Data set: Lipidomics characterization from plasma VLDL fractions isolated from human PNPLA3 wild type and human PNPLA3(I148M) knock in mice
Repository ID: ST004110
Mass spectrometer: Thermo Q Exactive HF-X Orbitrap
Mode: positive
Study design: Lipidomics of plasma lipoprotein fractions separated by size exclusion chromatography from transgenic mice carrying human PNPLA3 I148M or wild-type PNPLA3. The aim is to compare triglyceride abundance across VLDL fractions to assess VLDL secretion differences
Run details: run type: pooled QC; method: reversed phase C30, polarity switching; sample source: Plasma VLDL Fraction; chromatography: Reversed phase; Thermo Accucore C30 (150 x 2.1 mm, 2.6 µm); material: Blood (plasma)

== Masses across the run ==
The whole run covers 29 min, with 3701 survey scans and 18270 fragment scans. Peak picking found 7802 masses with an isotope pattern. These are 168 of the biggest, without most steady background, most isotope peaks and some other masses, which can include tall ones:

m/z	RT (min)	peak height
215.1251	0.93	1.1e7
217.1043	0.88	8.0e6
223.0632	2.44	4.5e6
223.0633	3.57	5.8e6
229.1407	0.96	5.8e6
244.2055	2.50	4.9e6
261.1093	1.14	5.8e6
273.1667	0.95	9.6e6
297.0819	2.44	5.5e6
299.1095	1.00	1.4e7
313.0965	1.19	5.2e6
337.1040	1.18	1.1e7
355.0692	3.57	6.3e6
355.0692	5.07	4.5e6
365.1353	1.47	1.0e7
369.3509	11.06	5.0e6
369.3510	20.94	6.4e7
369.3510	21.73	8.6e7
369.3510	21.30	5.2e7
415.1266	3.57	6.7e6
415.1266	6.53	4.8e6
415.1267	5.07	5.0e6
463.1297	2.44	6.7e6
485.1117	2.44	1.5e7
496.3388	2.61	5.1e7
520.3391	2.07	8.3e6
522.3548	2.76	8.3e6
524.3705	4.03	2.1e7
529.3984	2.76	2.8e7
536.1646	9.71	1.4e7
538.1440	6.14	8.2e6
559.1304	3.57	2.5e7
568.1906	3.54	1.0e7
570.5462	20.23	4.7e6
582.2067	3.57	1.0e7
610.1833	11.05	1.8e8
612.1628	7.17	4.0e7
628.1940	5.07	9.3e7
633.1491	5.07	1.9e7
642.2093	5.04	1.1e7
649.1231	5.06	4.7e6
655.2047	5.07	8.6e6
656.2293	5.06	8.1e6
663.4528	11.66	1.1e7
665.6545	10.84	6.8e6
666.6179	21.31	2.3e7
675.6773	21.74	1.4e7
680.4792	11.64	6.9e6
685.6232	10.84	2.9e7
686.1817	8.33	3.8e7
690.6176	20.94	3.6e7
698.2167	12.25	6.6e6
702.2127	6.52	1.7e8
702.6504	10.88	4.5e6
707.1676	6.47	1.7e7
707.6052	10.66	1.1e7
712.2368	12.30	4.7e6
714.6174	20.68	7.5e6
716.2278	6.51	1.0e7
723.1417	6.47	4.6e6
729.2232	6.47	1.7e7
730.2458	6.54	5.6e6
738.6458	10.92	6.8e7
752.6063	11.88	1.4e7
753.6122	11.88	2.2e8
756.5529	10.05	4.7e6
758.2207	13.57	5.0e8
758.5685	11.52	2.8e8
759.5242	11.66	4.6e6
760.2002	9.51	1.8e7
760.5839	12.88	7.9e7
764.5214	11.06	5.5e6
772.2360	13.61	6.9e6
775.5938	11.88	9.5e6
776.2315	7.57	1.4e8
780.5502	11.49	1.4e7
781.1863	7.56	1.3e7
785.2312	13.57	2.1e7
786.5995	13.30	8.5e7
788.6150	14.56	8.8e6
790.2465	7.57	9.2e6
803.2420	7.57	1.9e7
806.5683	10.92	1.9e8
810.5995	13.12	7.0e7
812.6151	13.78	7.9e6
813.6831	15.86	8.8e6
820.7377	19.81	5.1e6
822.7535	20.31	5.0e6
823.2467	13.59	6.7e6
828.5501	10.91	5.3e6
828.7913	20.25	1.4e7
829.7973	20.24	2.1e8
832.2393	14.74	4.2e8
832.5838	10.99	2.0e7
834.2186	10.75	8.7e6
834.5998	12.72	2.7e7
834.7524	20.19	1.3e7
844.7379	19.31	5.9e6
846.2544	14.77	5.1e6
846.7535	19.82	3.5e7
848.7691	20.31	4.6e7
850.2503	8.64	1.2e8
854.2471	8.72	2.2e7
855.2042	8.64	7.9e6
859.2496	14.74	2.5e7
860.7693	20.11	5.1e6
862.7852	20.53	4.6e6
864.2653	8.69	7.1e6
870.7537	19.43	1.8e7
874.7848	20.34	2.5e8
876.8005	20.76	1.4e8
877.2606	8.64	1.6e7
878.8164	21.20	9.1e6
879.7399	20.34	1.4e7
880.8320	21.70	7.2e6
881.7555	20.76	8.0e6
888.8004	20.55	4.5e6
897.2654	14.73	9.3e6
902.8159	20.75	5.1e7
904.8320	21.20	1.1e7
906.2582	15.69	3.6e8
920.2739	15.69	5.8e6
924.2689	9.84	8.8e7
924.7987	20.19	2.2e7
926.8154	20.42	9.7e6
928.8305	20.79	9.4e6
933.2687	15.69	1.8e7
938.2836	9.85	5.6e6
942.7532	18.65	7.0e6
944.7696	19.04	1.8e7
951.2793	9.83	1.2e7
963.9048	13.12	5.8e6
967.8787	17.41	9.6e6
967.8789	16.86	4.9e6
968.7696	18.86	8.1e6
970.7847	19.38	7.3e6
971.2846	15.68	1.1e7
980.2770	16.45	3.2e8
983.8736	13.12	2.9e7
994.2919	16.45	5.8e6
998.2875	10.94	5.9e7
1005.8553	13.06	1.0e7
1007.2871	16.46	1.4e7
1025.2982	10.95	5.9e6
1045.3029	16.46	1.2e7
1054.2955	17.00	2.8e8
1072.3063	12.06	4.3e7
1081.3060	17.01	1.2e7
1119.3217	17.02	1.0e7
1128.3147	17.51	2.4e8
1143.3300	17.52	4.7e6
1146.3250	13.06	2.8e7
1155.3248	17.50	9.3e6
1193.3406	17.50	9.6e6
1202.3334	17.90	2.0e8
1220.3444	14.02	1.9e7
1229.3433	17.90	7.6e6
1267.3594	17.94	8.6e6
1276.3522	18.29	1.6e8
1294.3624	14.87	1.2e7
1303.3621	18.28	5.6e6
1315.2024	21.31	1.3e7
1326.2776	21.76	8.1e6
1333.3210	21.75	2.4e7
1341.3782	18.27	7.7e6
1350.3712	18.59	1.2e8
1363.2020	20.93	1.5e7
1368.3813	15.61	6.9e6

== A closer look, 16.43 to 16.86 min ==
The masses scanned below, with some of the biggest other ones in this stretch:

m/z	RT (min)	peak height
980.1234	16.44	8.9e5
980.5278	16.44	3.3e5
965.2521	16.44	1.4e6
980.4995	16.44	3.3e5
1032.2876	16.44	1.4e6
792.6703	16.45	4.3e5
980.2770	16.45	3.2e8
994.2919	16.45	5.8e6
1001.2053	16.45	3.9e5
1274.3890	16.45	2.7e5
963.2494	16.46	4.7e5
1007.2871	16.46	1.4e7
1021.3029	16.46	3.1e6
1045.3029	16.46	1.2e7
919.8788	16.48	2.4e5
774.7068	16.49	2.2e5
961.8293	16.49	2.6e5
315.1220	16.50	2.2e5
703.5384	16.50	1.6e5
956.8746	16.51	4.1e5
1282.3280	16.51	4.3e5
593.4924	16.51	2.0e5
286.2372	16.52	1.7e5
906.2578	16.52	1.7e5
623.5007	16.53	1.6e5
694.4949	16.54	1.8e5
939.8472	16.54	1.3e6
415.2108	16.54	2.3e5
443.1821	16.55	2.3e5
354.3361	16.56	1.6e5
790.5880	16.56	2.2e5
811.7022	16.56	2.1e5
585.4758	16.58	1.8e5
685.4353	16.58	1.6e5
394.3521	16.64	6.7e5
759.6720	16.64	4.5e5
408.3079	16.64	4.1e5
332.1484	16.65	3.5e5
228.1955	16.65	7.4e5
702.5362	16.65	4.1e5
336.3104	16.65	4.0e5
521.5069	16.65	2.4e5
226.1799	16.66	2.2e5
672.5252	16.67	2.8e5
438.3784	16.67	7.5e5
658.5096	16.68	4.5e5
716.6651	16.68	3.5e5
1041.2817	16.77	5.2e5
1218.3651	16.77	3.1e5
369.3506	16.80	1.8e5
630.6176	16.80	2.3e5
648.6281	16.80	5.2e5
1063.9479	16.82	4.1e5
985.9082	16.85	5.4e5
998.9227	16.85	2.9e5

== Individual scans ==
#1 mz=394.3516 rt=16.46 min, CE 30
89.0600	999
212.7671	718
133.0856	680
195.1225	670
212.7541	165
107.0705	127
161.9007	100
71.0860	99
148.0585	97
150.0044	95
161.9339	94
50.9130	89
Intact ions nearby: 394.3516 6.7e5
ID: C21H48NO5+; most likely C21H44O5 as [M+NH4]+. No structure assigned. (p = 0.91). Class: Organooxygen compounds.
Peak assignments: m/z 195.1225 C8H19O5+; m/z 107.0705 C4H11O3+; m/z 71.0860 C5H11+
Possible structures for C21H44O5 [M+NH4]+ (probability): 2-[2-[2-(2-tridecoxyethoxy)ethoxy]ethoxy]ethanol, CCCCCCCCCCCCCOCCOCCOCCOCCO (16%); CCCCCCCCCCCC(C)OCCOCCOCCOCCO (in silico) (3%); other (81%)

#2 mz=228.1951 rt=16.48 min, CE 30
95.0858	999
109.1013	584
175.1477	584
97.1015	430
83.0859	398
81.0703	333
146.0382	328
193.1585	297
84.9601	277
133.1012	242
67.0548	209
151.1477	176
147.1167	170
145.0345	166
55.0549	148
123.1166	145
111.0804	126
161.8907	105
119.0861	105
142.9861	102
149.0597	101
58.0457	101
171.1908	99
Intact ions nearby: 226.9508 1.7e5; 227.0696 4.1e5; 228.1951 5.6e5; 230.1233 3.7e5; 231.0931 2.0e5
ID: Ion formula C13H26NO2+; adduct and structure open. (p = 1.00).
Peak assignments: m/z 193.1585 C13H21O+ (H2O + NH3 lost); m/z 175.1477 C13H19+ (2 H2O + NH3 lost); m/z 151.1477 C11H19+ (C2H7NO2 lost); m/z 147.1167 C11H15+; m/z 133.1012 C10H13+; m/z 123.1166 C9H15+; m/z 119.0861 C9H11+; m/z 111.0804 C7H11O+; m/z 109.1013 C8H13+; m/z 97.1015 C7H13+; m/z 95.0858 C7H11+; m/z 83.0859 C6H11+; m/z 81.0703 C6H9+; m/z 67.0548 C5H7+; m/z 55.0549 C4H7+

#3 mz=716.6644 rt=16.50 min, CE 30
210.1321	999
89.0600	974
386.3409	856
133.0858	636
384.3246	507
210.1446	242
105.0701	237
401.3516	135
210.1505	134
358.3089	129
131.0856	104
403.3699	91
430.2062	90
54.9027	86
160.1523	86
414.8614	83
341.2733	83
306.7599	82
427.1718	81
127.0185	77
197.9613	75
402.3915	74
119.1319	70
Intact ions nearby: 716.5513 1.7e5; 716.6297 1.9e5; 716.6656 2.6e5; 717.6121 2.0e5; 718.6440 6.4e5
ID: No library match. Formula: undetermined. Low-mass fragments fit 133.0858 C6H13O3+, 131.0856 C10H11+, 105.0701 C8H9+, 89.0600 C4H9O2+. Often a marker: 133.0858 (polyethylene glycol unit), 89.0600 (polyethylene glycol unit); isomers are possible. The spectrum may be mixed.

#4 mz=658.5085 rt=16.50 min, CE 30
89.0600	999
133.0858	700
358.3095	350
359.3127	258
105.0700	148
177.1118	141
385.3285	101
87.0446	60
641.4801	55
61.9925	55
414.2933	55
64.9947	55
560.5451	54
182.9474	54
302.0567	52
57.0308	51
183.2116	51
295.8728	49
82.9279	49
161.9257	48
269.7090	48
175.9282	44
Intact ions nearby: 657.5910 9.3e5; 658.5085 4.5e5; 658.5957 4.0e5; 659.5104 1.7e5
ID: C33H72NO11+; most likely C33H68O11 as [M+NH4]+. No structure assigned. (p = 0.74).
Peak assignments: m/z 183.2116 C13H27+; m/z 177.1118 C8H17O4+; m/z 133.0858 C6H13O3+; m/z 105.0700 C8H9+; m/z 89.0600 C4H9O2+; m/z 87.0446 C4H7O2+
Possible structures for C33H68O11 [M+NH4]+ (probability): C13-Alcohol-10-ethoxylate, CCCCCCCCCCCCCOCCOCCOCCOCCOCCOCCOCCOCCOCCOCCO (30%); other (70%)

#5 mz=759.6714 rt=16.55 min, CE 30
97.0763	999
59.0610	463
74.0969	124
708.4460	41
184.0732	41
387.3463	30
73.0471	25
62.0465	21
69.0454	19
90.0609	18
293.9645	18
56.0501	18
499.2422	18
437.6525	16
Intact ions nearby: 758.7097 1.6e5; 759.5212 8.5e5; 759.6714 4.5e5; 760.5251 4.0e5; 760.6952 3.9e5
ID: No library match. Formula: undetermined. Low-mass fragments fit 97.0763 C5H9N2+, 74.0969 C4H12N+. The spectrum may be mixed.

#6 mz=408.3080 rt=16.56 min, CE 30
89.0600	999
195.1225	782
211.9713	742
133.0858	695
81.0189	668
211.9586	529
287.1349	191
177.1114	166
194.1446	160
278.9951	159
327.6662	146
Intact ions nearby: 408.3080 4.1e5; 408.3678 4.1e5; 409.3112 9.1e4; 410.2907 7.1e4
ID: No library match. Formula: undetermined. Low-mass fragments fit 133.0858 C6H13O3+, 89.0600 C4H9O2+. Often a marker: 133.0858 (polyethylene glycol unit), 89.0600 (polyethylene glycol unit); isomers are possible. The spectrum may be mixed.

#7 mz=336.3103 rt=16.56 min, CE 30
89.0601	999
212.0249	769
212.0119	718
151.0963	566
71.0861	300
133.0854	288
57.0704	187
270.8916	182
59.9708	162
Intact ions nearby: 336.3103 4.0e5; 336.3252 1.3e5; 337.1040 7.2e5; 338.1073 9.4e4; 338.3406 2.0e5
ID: Tentatively Triethylene Glycol Monododecyl Ether, CCCCCCCCCCCCOCCOCCOCCO or a related isomer (C18H38O4, [M+NH4]+). (p = 0.51). Class: Organooxygen compounds.
Peak assignments: m/z 151.0963 C6H15O4+; m/z 71.0861 C5H11+; m/z 57.0704 C4H9+

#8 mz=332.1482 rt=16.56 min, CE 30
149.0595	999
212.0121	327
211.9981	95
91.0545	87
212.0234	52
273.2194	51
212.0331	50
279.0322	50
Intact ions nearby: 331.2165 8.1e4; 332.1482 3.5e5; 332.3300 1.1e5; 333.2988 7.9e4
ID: Tentative composition C18H22NO5+. This scan alone may not settle the call. (p = 0.89).
Peak assignments: m/z 149.0595 C9H9O2+; m/z 91.0545 C7H7+

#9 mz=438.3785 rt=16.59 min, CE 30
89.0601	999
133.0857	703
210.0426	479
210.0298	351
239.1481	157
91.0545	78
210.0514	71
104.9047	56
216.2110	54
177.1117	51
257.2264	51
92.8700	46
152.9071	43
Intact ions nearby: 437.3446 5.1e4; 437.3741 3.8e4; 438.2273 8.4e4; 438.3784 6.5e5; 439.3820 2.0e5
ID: C23H52NO6+; most likely C23H48O6 as [M+NH4]+. No structure assigned. (p = 0.84). Class: Organooxygen compounds. This scan alone may not settle the call.
Peak assignments: m/z 91.0545 C7H7+
Possible structures for C23H48O6 [M+NH4]+ (probability): 2-[2-[2-[2-(2-tridecoxyethoxy)ethoxy]ethoxy]ethoxy]ethanol, CCCCCCCCCCCCCOCCOCCOCCOCCOCCO (10%); CCCCCCCCCCCC(C)OCCOCCOCCOCCOCCO (in silico) (6%); CCCCCCCC(CCCCC)OCCOCCOCCOCCOCCO (3%); other (81%)

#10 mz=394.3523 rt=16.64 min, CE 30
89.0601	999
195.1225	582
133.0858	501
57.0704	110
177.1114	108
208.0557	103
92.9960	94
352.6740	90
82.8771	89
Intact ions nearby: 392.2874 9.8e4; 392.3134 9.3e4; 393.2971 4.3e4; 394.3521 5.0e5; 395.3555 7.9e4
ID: C21H48NO5+; most likely C21H44O5 as [M+NH4]+. No structure assigned. (p = 0.96).
Peak assignments: m/z 195.1225 C8H19O5+; m/z 57.0704 C4H9+
Possible structures for C21H44O5 [M+NH4]+ (probability): 2-[2-[2-(2-tridecoxyethoxy)ethoxy]ethoxy]ethanol, CCCCCCCCCCCCCOCCOCCOCCOCCO (9%); 2-[2-[2-(2-tridecan-7-yloxyethoxy)ethoxy]ethoxy]ethanol, CCCCCCC(CCCCCC)OCCOCCOCCOCCO (6%); CCCCCCCCCCCC(C)OCCOCCOCCOCCO (in silico) (4%); other (81%)

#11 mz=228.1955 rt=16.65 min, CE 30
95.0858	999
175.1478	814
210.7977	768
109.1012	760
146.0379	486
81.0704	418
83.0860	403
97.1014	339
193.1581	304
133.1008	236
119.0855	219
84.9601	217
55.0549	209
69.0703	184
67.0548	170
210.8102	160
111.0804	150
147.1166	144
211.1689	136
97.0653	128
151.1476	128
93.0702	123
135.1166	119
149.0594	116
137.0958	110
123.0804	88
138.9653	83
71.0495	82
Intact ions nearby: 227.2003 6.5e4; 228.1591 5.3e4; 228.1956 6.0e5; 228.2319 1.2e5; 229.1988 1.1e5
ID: Ion formula C13H26NO2+; adduct and structure open. (p = 1.00).
Peak assignments: m/z 211.1689 C13H23O2+ (NH3 lost); m/z 193.1581 C13H21O+ (H2O + NH3 lost); m/z 175.1478 C13H19+ (2 H2O + NH3 lost); m/z 151.1476 C11H19+ (C2H7NO2 lost); m/z 147.1166 C11H15+; m/z 135.1166 C10H15+; m/z 133.1008 C10H13+; m/z 123.0804 C8H11O+; m/z 119.0855 C9H11+; m/z 111.0804 C7H11O+; m/z 109.1012 C8H13+; m/z 97.1014 C7H13+; m/z 97.0653 C6H9O+; m/z 95.0858 C7H11+; m/z 93.0702 C7H9+; m/z 83.0860 C6H11+; m/z 81.0704 C6H9+; m/z 71.0495 C4H7O+; m/z 69.0703 C5H9+; m/z 67.0548 C5H7+; m/z 55.0549 C4H7+

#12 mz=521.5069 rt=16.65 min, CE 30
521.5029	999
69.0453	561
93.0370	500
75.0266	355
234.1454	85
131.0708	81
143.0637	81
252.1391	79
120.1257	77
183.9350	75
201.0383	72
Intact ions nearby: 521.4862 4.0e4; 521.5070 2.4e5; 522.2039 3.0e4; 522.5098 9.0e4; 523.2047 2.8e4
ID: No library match. Formula: undetermined. Low-mass fragments fit 131.0708 C6H11O3+, 69.0453 C3H5N2+.

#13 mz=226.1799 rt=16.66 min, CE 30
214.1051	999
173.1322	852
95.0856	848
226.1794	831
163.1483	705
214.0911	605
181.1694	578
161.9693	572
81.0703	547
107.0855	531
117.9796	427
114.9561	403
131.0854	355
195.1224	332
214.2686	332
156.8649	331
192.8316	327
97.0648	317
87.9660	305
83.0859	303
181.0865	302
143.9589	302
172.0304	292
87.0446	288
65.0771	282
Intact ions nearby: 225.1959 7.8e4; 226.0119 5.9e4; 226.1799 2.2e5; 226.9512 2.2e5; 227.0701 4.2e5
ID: Tentative composition C13H24NO2+. Some main peaks are unassigned, so the spectrum may be mixed.

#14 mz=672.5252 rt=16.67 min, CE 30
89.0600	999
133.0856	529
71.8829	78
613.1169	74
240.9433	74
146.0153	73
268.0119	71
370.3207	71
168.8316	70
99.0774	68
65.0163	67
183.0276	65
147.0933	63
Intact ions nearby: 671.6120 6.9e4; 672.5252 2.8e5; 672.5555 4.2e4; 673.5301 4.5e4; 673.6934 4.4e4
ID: C34H74NO11+; most likely C34H70O11 as [M+NH4]+. No structure assigned. (p = 0.74).
Peak assignments: m/z 133.0856 C6H13O3+; m/z 89.0600 C4H9O2+
Possible structures for C34H70O11 [M+NH4]+ (probability): CCCCCCCCCCCCCCOCCOCCOCCOCCOCCOCCOCCOCCOCCOCCO (17%); CCCCCCCOCCOCCOCCOCCOCCOCCOCCOCCOCCOCCOCCCCCCC (5%); CCCCCCCCOCCOCCOCCOCCOCCOCCOCCOCCOCCOCCOCCCCCC (5%); other (73%)

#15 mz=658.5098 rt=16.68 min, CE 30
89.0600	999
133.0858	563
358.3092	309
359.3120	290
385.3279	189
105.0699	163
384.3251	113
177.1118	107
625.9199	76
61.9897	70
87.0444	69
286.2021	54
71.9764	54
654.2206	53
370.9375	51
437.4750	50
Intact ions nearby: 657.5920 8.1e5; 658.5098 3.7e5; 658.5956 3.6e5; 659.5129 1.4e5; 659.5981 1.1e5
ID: C33H72NO11+; most likely C33H68O11 as [M+NH4]+. No structure assigned. (p = 0.74) The spectrum may be mixed.
Peak assignments: m/z 286.2021 C15H28NO4+; m/z 177.1118 C8H17O4+; m/z 133.0858 C6H13O3+; m/z 105.0699 C8H9+; m/z 89.0600 C4H9O2+; m/z 87.0444 C4H7O2+
Possible structures for C33H68O11 [M+NH4]+ (probability): C13-Alcohol-10-ethoxylate, CCCCCCCCCCCCCOCCOCCOCCOCCOCCOCCOCCOCCOCCOCCO (37%); other (63%)

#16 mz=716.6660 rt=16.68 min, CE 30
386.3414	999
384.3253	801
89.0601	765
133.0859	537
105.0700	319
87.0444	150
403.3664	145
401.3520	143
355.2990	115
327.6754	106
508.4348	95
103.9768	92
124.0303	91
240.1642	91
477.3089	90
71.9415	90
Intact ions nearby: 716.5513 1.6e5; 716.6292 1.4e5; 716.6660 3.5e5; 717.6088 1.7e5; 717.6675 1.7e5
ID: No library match. Formula: undetermined. Low-mass fragments fit 133.0859 C6H13O3+, 105.0700 C8H9+, 89.0601 C4H9O2+, 87.0444 C4H7O2+. Often a marker: 133.0859 (polyethylene glycol unit), 89.0601 (polyethylene glycol unit); isomers are possible.

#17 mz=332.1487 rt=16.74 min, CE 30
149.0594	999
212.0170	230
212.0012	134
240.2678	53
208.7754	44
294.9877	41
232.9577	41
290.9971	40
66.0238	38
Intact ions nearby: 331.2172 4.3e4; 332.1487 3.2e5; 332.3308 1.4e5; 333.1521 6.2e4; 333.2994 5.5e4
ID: Ion formula C18H22NO5+; adduct and structure open. (p = 0.93).
Peak assignments: m/z 149.0594 C9H9O2+

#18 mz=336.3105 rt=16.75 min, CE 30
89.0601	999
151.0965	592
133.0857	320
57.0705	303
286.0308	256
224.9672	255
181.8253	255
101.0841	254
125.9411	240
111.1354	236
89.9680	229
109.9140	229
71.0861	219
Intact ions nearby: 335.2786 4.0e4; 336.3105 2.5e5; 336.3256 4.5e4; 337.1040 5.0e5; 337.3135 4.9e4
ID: Tentative composition C18H42NO4+. (p = 0.74).
Peak assignments: m/z 151.0965 C6H15O4+; m/z 71.0861 C5H11+; m/z 57.0705 C4H9+

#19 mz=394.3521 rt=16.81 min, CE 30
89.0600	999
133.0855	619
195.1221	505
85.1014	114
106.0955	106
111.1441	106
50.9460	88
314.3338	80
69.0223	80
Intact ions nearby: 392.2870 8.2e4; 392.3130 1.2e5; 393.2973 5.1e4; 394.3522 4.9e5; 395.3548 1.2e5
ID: C21H48NO5+; most likely C21H44O5 as [M+NH4]+. No structure assigned. (p = 0.94). Class: Organooxygen compounds.
Peak assignments: m/z 195.1221 C8H19O5+; m/z 85.1014 C6H13+
Possible structures for C21H44O5 [M+NH4]+ (probability): 2-[2-[2-(2-tridecoxyethoxy)ethoxy]ethoxy]ethanol, CCCCCCCCCCCCCOCCOCCOCCOCCO (9%); 2-[2-[2-(2-tridecan-7-yloxyethoxy)ethoxy]ethoxy]ethanol, CCCCCCC(CCCCCC)OCCOCCOCCOCCO (6%); CCCCCCCCCCCC(C)OCCOCCOCCOCCO (in silico) (4%); other (81%)

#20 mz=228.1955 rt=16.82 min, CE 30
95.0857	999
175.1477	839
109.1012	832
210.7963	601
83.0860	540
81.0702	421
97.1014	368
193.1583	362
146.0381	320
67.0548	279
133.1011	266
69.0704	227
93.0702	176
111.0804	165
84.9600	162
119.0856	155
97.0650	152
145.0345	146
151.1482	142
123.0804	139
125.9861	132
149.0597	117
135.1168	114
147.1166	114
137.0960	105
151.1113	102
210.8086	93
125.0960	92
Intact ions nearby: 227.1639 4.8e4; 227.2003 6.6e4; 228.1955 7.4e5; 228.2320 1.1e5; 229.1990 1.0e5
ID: Ion formula C13H26NO2+; adduct and structure open. (p = 1.00).
Peak assignments: m/z 193.1583 C13H21O+ (H2O + NH3 lost); m/z 175.1477 C13H19+ (2 H2O + NH3 lost); m/z 151.1482 C11H19+ (C2H7NO2 lost); m/z 151.1113 C10H15O+; m/z 147.1166 C11H15+; m/z 135.1168 C10H15+; m/z 133.1011 C10H13+; m/z 125.0960 C8H13O+; m/z 123.0804 C8H11O+; m/z 119.0856 C9H11+; m/z 111.0804 C7H11O+; m/z 109.1012 C8H13+; m/z 97.1014 C7H13+; m/z 97.0650 C6H9O+; m/z 95.0857 C7H11+; m/z 93.0702 C7H9+; m/z 83.0860 C6H11+; m/z 81.0702 C6H9+; m/z 69.0704 C5H9+; m/z 67.0548 C5H7+

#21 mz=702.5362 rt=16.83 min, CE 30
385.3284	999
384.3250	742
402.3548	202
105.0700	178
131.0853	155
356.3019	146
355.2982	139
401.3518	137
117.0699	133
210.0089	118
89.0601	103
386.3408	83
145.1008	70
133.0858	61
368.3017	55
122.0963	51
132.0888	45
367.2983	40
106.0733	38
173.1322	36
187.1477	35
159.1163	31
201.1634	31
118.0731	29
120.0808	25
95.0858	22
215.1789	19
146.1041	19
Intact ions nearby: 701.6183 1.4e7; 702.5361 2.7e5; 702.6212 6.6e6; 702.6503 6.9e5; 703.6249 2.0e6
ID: Tentative composition C35H76NO12+. This spectrum alone may not be enough to confirm it. The spectrum may be mixed.

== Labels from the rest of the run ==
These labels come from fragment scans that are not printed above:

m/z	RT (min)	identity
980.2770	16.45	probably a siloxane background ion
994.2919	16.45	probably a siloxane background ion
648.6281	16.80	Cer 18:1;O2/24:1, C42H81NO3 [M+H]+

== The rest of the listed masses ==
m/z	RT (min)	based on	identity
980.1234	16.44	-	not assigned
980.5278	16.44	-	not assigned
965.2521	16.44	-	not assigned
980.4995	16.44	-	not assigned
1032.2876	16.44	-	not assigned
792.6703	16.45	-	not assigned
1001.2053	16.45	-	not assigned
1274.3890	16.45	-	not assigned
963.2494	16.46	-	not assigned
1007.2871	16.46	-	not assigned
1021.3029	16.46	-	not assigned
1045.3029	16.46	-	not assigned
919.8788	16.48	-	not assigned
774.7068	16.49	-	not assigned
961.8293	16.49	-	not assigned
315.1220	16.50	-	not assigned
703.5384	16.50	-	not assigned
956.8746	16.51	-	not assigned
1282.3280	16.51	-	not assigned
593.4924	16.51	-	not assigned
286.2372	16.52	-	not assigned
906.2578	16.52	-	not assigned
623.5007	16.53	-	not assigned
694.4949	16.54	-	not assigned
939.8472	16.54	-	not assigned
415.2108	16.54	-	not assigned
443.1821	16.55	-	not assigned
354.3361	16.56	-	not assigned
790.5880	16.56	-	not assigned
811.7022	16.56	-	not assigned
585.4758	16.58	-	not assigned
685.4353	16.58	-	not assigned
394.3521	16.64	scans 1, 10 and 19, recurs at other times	probably C21H44O5 [M+NH4]+ (perhaps background, or a peak's tail)
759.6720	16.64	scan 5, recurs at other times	not assigned (perhaps background, or a peak's tail)
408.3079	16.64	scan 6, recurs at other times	not assigned (perhaps background, or a peak's tail)
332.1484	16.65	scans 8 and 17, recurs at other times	tentatively C18H22NO5+ (perhaps background, or a peak's tail)
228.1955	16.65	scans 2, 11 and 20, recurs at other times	C13H26NO2+ (perhaps background, or a peak's tail)
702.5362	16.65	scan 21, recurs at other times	tentatively C35H76NO12+ (the spectrum may be mixed) (perhaps background, or a peak's tail)
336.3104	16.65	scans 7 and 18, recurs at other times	tentatively Triethylene Glycol Monododecyl Ether or an isomer, C18H38O4 [M+NH4]+, usually a lab contaminant (perhaps background, or a peak's tail)
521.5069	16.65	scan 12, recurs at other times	not assigned (perhaps background, or a peak's tail)
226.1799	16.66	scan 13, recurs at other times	tentatively C13H24NO2+ (the spectrum may be mixed) (perhaps background, or a peak's tail)
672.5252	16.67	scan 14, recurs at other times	probably C34H70O11 [M+NH4]+ (perhaps background, or a peak's tail)
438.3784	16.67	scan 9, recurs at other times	probably C23H48O6 [M+NH4]+ (perhaps background, or a peak's tail)
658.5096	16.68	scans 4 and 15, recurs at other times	probably C33H68O11 [M+NH4]+ (perhaps background, or a peak's tail)
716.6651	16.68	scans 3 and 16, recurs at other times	not assigned (perhaps background, or a peak's tail)
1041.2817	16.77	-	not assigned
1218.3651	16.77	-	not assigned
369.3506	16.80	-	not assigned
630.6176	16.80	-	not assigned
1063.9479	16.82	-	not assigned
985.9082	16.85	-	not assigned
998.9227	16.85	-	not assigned